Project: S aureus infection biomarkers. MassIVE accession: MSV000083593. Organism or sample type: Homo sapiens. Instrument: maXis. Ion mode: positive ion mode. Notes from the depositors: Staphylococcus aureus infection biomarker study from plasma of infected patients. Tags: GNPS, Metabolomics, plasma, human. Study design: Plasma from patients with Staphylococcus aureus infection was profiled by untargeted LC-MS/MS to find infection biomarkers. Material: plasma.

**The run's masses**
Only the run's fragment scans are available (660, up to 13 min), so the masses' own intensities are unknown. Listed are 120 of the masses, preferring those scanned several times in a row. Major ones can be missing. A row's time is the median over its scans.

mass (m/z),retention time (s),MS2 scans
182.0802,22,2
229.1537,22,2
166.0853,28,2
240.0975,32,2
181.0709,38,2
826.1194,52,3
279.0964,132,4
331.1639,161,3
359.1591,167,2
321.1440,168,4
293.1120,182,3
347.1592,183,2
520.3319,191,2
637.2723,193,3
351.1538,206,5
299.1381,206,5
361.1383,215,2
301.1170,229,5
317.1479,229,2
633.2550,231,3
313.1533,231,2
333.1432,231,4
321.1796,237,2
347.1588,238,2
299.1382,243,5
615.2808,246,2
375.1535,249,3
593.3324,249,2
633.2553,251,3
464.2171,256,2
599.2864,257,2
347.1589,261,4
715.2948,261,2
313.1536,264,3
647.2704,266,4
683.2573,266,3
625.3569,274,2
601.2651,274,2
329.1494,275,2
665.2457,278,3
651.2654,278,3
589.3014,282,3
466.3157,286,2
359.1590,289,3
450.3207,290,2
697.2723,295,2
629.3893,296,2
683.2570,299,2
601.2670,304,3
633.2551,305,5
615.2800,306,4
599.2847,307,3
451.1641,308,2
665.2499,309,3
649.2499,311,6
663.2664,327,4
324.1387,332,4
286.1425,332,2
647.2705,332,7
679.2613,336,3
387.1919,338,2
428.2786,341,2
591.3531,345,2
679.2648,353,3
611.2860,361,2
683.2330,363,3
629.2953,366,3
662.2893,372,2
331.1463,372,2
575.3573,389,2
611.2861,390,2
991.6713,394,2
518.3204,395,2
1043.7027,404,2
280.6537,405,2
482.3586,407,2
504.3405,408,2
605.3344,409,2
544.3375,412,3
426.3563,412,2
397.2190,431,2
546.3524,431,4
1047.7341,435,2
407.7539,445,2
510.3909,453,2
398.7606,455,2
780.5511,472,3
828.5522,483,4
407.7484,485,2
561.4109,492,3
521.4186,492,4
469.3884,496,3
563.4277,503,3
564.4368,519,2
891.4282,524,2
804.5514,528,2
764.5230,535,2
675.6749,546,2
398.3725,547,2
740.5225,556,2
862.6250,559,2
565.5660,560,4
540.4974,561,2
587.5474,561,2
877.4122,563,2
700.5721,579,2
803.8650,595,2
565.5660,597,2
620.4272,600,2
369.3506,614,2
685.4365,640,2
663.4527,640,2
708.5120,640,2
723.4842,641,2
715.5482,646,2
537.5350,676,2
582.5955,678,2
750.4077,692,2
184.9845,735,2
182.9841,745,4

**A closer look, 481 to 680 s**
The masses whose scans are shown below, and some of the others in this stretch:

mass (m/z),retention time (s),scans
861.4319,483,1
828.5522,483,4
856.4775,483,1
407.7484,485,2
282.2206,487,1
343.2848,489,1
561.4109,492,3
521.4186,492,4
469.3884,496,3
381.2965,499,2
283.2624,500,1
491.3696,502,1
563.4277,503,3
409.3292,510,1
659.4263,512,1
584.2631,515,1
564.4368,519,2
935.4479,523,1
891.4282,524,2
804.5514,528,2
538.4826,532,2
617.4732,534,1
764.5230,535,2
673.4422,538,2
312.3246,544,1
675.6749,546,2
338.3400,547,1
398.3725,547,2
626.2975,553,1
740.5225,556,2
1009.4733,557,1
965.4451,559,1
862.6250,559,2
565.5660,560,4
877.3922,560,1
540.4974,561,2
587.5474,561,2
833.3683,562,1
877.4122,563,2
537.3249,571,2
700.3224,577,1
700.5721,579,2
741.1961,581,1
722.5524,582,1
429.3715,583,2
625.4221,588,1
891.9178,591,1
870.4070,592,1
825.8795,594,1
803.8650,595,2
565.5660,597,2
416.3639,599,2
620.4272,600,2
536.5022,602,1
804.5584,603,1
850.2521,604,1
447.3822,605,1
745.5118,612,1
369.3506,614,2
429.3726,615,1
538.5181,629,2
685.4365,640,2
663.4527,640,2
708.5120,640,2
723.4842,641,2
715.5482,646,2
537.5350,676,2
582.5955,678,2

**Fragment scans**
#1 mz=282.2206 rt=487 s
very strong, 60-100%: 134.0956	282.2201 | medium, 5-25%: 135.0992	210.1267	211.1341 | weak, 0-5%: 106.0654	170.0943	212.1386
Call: Tentatively N-phenyl-4-(2,4,4-trimethylpentan-2-yl)aniline, CC(C)(C)CC(C)(C)c1ccc(Nc2ccccc2)cc1 (C20H27N, [M+H]+). Class: Benzene and substituted derivatives.
Ranked candidates for C20H27N [M+H]+: N-phenyl-4-(2,4,4-trimethylpentan-2-yl)aniline, CC(C)(C)CC(C)(C)c1ccc(Nc2ccccc2)cc1 0.58 | DBDPA, CC(C)(C)c1ccc(Nc2ccc(C(C)(C)C)cc2)cc1 0.10 | 4-(2-methylheptan-2-yl)-N-phenylaniline, CCCCCC(C)(C)c1ccc(Nc2ccccc2)cc1 0.06 | other 0.26
Assigned peaks: 134.0956 C9H12N+ loss of C11H16 | 210.1267 C15H16N+ loss of C5H12 | 282.2201 C20H28N+ precursor

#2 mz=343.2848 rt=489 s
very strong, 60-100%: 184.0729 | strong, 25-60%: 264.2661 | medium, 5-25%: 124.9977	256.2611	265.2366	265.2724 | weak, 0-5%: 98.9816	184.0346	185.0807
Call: Candidate ion formulas, none certain: C21H35N4+ 0.18.

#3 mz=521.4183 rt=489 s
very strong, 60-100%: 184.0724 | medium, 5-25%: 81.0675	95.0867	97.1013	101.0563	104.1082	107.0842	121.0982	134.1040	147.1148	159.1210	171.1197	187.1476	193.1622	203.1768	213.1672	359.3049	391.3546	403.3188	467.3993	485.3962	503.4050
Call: Small ions: 97.1013 C7H13+.

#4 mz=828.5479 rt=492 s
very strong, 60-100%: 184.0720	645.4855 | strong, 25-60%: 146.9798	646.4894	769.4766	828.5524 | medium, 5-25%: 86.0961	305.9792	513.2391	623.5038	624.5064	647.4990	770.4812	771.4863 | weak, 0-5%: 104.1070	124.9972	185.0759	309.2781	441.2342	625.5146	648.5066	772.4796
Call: Best ion formula, uncertain: C46H80NNaO8P+. Class: Glycerophospholipids.
Assigned peaks: 86.0961 C5H12N+ | 146.9798 C2H5NaO4P+ | 623.5038 C41H67O4+ | 769.4766 C43H71NaO8P+ loss of C3H9N | 828.5524 C46H80NNaO8P+ precursor

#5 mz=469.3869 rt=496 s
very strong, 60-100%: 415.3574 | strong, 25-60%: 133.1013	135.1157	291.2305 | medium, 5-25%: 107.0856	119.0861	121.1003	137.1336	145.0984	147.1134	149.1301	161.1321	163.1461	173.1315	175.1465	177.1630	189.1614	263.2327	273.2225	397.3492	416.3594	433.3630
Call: Best ion formula, uncertain: C28H53O5+.
Assigned peaks: 107.0856 C8H11+ | 119.0861 C9H11+ | 121.1003 C9H13+ | 133.1013 C10H13+ | 135.1157 C10H15+ | 161.1321 C12H17+ | 163.1461 C12H19+ | 173.1315 C13H17+ | 175.1465 C13H19+ | 177.1630 C13H21+ | 189.1614 C14H21+ | 415.3574 C28H47O2+ loss of 3 H2O | 433.3630 C28H49O3+ loss of 2 H2O

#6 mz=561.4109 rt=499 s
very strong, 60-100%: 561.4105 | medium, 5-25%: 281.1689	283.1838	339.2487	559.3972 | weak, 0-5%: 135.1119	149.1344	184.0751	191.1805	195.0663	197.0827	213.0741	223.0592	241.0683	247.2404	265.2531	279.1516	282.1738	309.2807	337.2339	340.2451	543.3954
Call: Candidate ion formulas, none certain: C29H57N2O8+ 0.08.

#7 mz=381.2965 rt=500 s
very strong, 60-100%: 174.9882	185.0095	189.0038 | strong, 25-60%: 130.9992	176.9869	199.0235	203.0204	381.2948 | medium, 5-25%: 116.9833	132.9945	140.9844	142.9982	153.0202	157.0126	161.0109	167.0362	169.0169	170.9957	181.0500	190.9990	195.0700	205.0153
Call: Best ion formula, uncertain: C21H42NaO4+. This ion alone may not settle the call. Some main peaks are unassigned, so the spectrum may be mixed.

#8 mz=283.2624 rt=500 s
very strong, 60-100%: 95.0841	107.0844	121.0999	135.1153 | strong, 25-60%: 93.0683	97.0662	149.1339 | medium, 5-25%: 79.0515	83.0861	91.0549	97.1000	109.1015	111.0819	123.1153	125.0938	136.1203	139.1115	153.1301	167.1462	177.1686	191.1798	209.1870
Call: Ion C18H35O2+, likely [M+H]+ of C18H34O2; structure open. Class: Fatty Acyls.
Assigned peaks: 83.0861 C6H11+ | 91.0549 C7H7+ | 93.0683 C7H9+ | 95.0841 C7H11+ loss of C11H24O2 | 97.1000 C7H13+ loss of C11H22O2 | 107.0844 C8H11+ | 109.1015 C8H13+ loss of C10H22O2 | 121.0999 C9H13+ | 123.1153 C9H15+ loss of C9H20O2 | 135.1153 C10H15+ | 139.1115 C9H15O+ loss of C9H20O

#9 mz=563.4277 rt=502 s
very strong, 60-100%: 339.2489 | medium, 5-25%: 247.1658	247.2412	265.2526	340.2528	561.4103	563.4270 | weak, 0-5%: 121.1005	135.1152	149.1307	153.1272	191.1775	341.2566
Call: Best ion formula, uncertain: C32H60NaO6+.
Assigned peaks: 247.1658 C14H24NaO2+ | 247.2412 C18H31+ | 265.2526 C18H33O+ | 563.4270 C32H60NaO6+ precursor

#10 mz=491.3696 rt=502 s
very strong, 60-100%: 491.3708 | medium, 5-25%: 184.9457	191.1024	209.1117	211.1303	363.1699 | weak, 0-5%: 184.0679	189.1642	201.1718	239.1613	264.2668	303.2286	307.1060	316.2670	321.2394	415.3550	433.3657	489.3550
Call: Best ion formula, uncertain: C30H51O5+. A better scan would help confirm this.
Assigned peaks: 189.1642 C14H21+ | 211.1303 C12H19O3+ | 239.1613 C14H23O3+ | 303.2286 C20H31O2+ loss of C10H20O3 | 321.2394 C20H33O3+ loss of C10H18O2 | 415.3550 C28H47O2+ loss of C2H4O3 | 433.3657 C28H49O3+ loss of C2H2O2 | 491.3708 C30H51O5+ precursor

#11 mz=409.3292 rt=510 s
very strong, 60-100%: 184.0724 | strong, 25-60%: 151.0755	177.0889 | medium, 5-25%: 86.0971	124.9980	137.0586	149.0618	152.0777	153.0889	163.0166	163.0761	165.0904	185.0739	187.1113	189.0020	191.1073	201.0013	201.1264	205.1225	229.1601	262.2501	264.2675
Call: Small ions: 86.0971 C5H12N+.

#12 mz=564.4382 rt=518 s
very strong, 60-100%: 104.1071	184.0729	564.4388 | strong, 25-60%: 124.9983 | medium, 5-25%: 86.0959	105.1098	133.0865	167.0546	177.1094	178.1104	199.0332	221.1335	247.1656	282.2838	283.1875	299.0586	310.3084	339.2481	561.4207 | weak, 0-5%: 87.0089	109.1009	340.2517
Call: A weak lead: LPC O-22:1, C30H62NO6P, [M+H]+.
Assigned peaks: 86.0959 C5H12N+ | 104.1071 C5H14NO+ | 124.9983 C2H6O4P+ | 184.0729 C5H15NO4P+ | 310.3084 C20H40NO+ | 564.4388 C30H63NO6P+ precursor

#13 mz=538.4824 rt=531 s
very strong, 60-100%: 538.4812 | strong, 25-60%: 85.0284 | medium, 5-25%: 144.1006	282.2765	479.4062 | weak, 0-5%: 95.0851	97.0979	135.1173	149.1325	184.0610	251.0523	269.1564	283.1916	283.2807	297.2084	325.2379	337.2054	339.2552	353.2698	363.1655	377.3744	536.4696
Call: CAR 26:1, C33H63NO4, [M+H]+; acylcarnitine by its class-specific fragments.
Assigned peaks: 85.0284 C4H5O2+ | 95.0851 C7H11+ | 135.1173 C10H15+ | 144.1006 C7H14NO2+ | 149.1325 C11H17+ | 282.2765 C18H36NO+ | 325.2379 C19H33O4+ | 353.2698 C21H37O4+ loss of C12H27N | 377.3744 C26H49O+ loss of C7H15NO3 | 479.4062 C30H55O4+ loss of C3H9N | 538.4812 C33H64NO4+ precursor

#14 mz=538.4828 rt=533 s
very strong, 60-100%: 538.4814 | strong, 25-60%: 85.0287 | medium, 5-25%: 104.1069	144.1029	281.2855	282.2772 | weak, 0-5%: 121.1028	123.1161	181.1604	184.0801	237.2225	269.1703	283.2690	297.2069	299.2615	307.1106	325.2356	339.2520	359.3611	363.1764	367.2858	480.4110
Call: Best ion formula, uncertain: C33H64NO4+.
Assigned peaks: 85.0287 C4H5O2+ | 104.1069 C5H14NO+ | 123.1161 C9H15+ | 282.2772 C18H36NO+ | 297.2069 C17H29O4+ | 325.2356 C19H33O4+ | 339.2520 C20H35O4+ loss of C13H29N | 538.4814 C33H64NO4+ precursor

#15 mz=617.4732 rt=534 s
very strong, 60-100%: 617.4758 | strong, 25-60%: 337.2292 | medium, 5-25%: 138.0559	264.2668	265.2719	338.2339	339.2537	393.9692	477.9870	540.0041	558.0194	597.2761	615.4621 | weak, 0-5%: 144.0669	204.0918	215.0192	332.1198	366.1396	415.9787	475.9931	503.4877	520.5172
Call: Best ion formula, uncertain: C36H66NaO6+. A better scan would help confirm this.

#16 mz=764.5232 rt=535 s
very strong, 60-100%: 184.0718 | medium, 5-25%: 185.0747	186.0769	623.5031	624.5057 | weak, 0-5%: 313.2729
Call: Composition C43H75NO8P+; not identified further. Class: Glycerophospholipids.
Assigned peaks: 184.0718 C5H15NO4P+ | 623.5031 C41H67O4+ loss of C2H8NO4P | 624.5057 C37H71NO4P+ loss of C6H4O4

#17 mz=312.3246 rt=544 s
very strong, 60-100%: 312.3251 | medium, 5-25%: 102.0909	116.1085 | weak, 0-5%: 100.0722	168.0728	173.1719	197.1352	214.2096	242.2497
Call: Ion C20H42NO+, likely [M+H]+ of C20H41NO; structure open.

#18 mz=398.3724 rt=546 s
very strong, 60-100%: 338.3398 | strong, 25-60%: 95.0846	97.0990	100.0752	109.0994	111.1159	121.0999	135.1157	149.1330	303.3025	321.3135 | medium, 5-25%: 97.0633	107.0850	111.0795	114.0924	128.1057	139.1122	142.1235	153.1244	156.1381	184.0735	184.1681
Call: Small ions: 149.1330 C11H17+, 139.1122 C9H15O+, 111.1159 C8H15+, 107.0850 C8H11+. Candidate ion formulas, none certain: C23H48N3O2+ 0.23.

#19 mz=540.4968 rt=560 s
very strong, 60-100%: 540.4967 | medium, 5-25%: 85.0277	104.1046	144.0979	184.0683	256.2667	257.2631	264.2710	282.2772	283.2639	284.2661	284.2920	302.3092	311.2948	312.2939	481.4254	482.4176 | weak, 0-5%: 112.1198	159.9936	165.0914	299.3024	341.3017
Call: Best ion formula, uncertain: C33H66NO4+.
Assigned peaks: 85.0277 C4H5O2+ | 165.0914 C10H13O2+ | 282.2772 C18H36NO+ | 283.2639 C18H35O2+ | 284.2920 C18H38NO+ | 311.2948 C20H39O2+ | 341.3017 C21H41O3+ loss of C12H25NO | 481.4254 C30H57O4+ loss of C3H9N | 482.4176 C29H56NO4+ loss of C4H10 | 540.4967 C33H66NO4+ precursor

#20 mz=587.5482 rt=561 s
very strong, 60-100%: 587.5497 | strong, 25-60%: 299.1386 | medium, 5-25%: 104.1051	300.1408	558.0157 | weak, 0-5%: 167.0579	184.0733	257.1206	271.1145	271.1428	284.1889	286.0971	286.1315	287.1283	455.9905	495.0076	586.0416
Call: Composition C36H72N2NaO2+; not identified further. This ion alone may not settle the call.

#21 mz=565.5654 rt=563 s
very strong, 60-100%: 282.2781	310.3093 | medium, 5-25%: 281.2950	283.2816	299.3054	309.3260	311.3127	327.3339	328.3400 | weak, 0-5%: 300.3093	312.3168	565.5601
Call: Likely N-[2-(hexadecanoylamino)ethyl]octadecanamide, CCCCCCCCCCCCCCCCCC(=O)NCCNC(=O)CCCCCCCCCCCCCCC or a close isomer (C36H72N2O2, [M+H]+). Class: Fatty Acyls.
Assigned peaks: 281.2950 C18H37N2+ | 282.2781 C18H36NO+ | 299.3054 C18H39N2O+ | 309.3260 C20H41N2+ | 310.3093 C20H40NO+ | 327.3339 C20H43N2O+ | 565.5601 C36H73N2O2+ precursor

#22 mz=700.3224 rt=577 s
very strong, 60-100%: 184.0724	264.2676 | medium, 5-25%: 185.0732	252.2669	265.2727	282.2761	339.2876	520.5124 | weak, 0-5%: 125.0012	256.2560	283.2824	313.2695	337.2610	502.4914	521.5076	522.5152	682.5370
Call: Formula only (level 4): C37H42FN7O6, [M+H]+.
Assigned peaks: 252.2669 C17H34N+ | 264.2676 C18H34N+

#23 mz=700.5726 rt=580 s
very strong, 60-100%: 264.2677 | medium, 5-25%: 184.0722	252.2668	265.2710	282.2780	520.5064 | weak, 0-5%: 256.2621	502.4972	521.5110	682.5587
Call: [M+H]+ of HexCer 18:1;O2/16:0, C40H77NO8 (rule-based lipid annotation).
Assigned peaks: 252.2668 C17H34N+ | 264.2677 C18H34N+ | 282.2780 C18H36NO+ | 520.5064 C34H66NO2+ loss of C6H12O6

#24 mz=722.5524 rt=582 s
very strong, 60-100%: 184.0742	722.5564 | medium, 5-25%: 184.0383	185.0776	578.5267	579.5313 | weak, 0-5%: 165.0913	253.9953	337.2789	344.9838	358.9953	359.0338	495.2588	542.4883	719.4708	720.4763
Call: Appears at about the same time as scan 23, and the two masses fit one molecule, C40H77NO8, as [M+H]+ there and [M+Na]+ here. Without that clue: Candidate ion formulas, none certain: C40H77NNaO8+ 0.09.

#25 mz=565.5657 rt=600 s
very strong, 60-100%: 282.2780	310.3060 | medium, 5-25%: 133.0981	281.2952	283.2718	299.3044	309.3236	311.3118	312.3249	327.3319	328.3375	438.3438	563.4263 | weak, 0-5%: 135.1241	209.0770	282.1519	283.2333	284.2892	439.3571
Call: Likely N-[2-(hexadecanoylamino)ethyl]octadecanamide, CCCCCCCCCCCCCCCCCC(=O)NCCNC(=O)CCCCCCCCCCCCCCC or a close isomer (C36H72N2O2, [M+H]+). Class: Fatty Acyls. A better scan would help confirm this.
Assigned peaks: 281.2952 C18H37N2+ | 282.2780 C18H36NO+ | 283.2718 C17H35N2O+ | 299.3044 C18H39N2O+ | 309.3236 C20H41N2+ | 312.3249 C20H42NO+

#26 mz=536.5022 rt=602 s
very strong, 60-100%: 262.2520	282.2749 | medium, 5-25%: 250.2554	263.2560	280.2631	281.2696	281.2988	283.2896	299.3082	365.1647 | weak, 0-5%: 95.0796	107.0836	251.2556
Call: Composition C34H66NO3+; not identified further. A better scan would help confirm this.

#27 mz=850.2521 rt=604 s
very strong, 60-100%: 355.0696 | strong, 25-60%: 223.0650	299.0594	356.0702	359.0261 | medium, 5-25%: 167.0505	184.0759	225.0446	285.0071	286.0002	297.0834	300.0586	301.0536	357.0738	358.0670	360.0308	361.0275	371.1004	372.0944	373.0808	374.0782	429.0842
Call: Reads as siloxane background ion.

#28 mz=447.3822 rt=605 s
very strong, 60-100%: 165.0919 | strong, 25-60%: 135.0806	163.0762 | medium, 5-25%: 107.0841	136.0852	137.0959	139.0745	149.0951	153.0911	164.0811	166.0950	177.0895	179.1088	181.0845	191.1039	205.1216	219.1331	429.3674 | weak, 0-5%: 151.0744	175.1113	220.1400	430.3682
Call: Ion C29H51O3+, likely [M+H]+ of C29H50O3; structure open.

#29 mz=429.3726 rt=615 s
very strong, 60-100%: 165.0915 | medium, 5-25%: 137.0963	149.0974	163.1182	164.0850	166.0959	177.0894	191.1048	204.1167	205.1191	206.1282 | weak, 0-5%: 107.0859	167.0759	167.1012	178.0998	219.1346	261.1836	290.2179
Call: Composition C29H49O2+; not identified further. A better scan would help confirm this.
Assigned peaks: 137.0963 C9H13O+ | 165.0915 C10H13O2+ | 177.0894 C11H13O2+ | 191.1048 C12H15O2+ | 261.1836 C17H25O2+ loss of C12H24

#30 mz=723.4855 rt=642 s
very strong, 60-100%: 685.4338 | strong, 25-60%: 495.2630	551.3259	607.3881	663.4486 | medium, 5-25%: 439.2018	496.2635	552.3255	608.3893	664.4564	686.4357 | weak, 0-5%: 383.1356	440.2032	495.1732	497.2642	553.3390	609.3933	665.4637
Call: Best ion formula, uncertain: C39H73NaO8P+. This ion alone may not settle the call. Some main peaks are unassigned, so the spectrum may be mixed.

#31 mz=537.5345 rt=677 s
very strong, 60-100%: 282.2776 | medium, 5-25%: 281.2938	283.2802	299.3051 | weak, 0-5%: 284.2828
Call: Tentatively N-[2-(hexadecanoylamino)ethyl]hexadecanamide, CCCCCCCCCCCCCCCC(=O)NCCNC(=O)CCCCCCCCCCCCCCC or a related isomer (C34H68N2O2, [M+H]+). Class: Fatty Acyls.
Assigned peaks: 281.2938 C18H37N2+ | 282.2776 C18H36NO+ | 299.3051 C18H39N2O+

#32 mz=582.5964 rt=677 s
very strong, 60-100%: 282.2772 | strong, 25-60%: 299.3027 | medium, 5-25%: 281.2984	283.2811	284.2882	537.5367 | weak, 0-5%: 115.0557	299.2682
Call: Likely N-[2-(hexadecanoylamino)ethyl]octadecanamide, CCCCCCCCCCCCCCCCCC(=O)NCCNC(=O)CCCCCCCCCCCCCCC or a close isomer (C36H72N2O2, [M+NH4]+).
Assigned peaks: 282.2772 C18H36NO+ | 299.2682 C17H35N2O2+ | 299.3027 C18H39N2O+ | 537.5367 C34H69N2O2+ loss of C2H7N

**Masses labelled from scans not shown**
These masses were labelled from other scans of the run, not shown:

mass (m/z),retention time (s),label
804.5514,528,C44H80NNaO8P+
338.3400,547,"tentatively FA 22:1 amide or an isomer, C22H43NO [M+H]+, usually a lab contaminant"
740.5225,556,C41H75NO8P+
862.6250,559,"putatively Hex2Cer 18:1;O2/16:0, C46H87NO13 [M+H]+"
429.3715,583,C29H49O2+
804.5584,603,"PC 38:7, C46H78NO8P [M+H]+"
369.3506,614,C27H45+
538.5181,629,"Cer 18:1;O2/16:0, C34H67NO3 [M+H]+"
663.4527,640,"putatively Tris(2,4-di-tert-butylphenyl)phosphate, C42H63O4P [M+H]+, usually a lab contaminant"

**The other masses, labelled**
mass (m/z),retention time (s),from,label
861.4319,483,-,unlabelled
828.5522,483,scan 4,tentatively C46H80NNaO8P+
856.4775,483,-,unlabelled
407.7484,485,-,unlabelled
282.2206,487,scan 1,"tentatively N-phenyl-4-(2,4,4-trimethylpentan-2-yl)aniline, C20H27N [M+H]+, usually a lab contaminant"
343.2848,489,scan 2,unlabelled
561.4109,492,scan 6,unlabelled
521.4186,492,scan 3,unlabelled
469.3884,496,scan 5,tentatively C28H53O5+
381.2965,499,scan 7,tentatively C21H42NaO4+ (the spectrum may be mixed)
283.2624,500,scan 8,probably C18H34O2 [M+H]+
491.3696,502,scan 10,tentatively C30H51O5+
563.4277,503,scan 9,tentatively C32H60NaO6+
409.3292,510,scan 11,unlabelled
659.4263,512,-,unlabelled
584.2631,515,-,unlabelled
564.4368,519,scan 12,"tentatively LPC O-22:1, C30H62NO6P [M+H]+"
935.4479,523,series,"likely an ethoxylated polymer, one of a series 44.026 Da apart in neutral mass"
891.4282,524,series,"likely an ethoxylated polymer, one of a series 44.026 Da apart in neutral mass"
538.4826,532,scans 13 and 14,"CAR 26:1, C33H63NO4 [M+H]+"
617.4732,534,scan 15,tentatively C36H66NaO6+
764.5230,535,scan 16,C43H75NO8P+
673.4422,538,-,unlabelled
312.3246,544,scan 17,probably C20H41NO [M+H]+
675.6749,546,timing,"probably [2M+H]+ of the molecule that gives 338.3400 (tentatively FA 22:1 amide or an isomer), usually a lab contaminant"
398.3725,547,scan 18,unlabelled
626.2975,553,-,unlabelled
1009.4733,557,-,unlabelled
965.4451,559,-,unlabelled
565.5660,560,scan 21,"likely N-[2-(hexadecanoylamino)ethyl]octadecanamide or an isomer, C36H72N2O2 [M+H]+, usually a lab contaminant"
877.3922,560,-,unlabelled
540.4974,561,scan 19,tentatively C33H66NO4+
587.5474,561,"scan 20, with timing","probably [M+Na]+ of the molecule that gives 565.5660 (likely N-[2-(hexadecanoylamino)ethyl]octadecanamide or an isomer), usually a lab contaminant"
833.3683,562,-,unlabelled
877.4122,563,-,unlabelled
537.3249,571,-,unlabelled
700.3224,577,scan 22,probably C37H42FN7O6 [M+H]+
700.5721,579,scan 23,"HexCer 18:1;O2/16:0, C40H77NO8 [M+H]+"
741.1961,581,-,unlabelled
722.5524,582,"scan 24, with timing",probably [M+Na]+ of the molecule that gives 700.5721 (HexCer 18:1;O2/16:0)
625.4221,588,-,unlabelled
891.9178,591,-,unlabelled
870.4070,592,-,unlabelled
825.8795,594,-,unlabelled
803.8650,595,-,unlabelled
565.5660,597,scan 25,"likely N-[2-(hexadecanoylamino)ethyl]octadecanamide or an isomer, C36H72N2O2 [M+H]+, usually a lab contaminant"
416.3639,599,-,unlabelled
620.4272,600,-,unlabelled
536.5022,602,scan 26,probably C34H66NO3+
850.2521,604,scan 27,probably a siloxane background ion
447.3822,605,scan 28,probably C29H50O3 [M+H]+
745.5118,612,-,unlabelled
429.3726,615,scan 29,probably C29H49O2+
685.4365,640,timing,"probably [M+Na]+ of the molecule that gives 663.4527 (putatively Tris(2,4-di-tert-butylphenyl)phosphate), usually a lab contaminant"
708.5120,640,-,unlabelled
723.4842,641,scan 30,tentatively C39H73NaO8P+ (the spectrum may be mixed)
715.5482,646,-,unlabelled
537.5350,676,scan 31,"tentatively N-[2-(hexadecanoylamino)ethyl]hexadecanamide or an isomer, C34H68N2O2 [M+H]+, usually a lab contaminant"
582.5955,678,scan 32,"likely N-[2-(hexadecanoylamino)ethyl]octadecanamide or an isomer, C36H72N2O2 [M+NH4]+, usually a lab contaminant"

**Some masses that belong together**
- At 547 s, 2 masses probably come from one molecule, tentatively FA 22:1 amide or an isomer (C22H43NO), usually a lab contaminant: 338.3400 [M+H]+ and 675.6749 [2M+H]+.
- At 560 s, 2 masses probably come from one molecule, likely N-[2-(hexadecanoylamino)ethyl]octadecanamide or an isomer (C36H72N2O2), usually a lab contaminant: 565.5660 [M+H]+ and 587.5474 [M+Na]+.
- At 579 s, 2 masses probably come from one molecule, HexCer 18:1;O2/16:0 (C40H77NO8): 700.5721 [M+H]+ and 722.5524 [M+Na]+.
- At 640 s, 2 masses probably come from one molecule, putatively Tris(2,4-di-tert-butylphenyl)phosphate (C42H63O4P), usually a lab contaminant: 663.4527 [M+H]+ and 685.4365 [M+Na]+.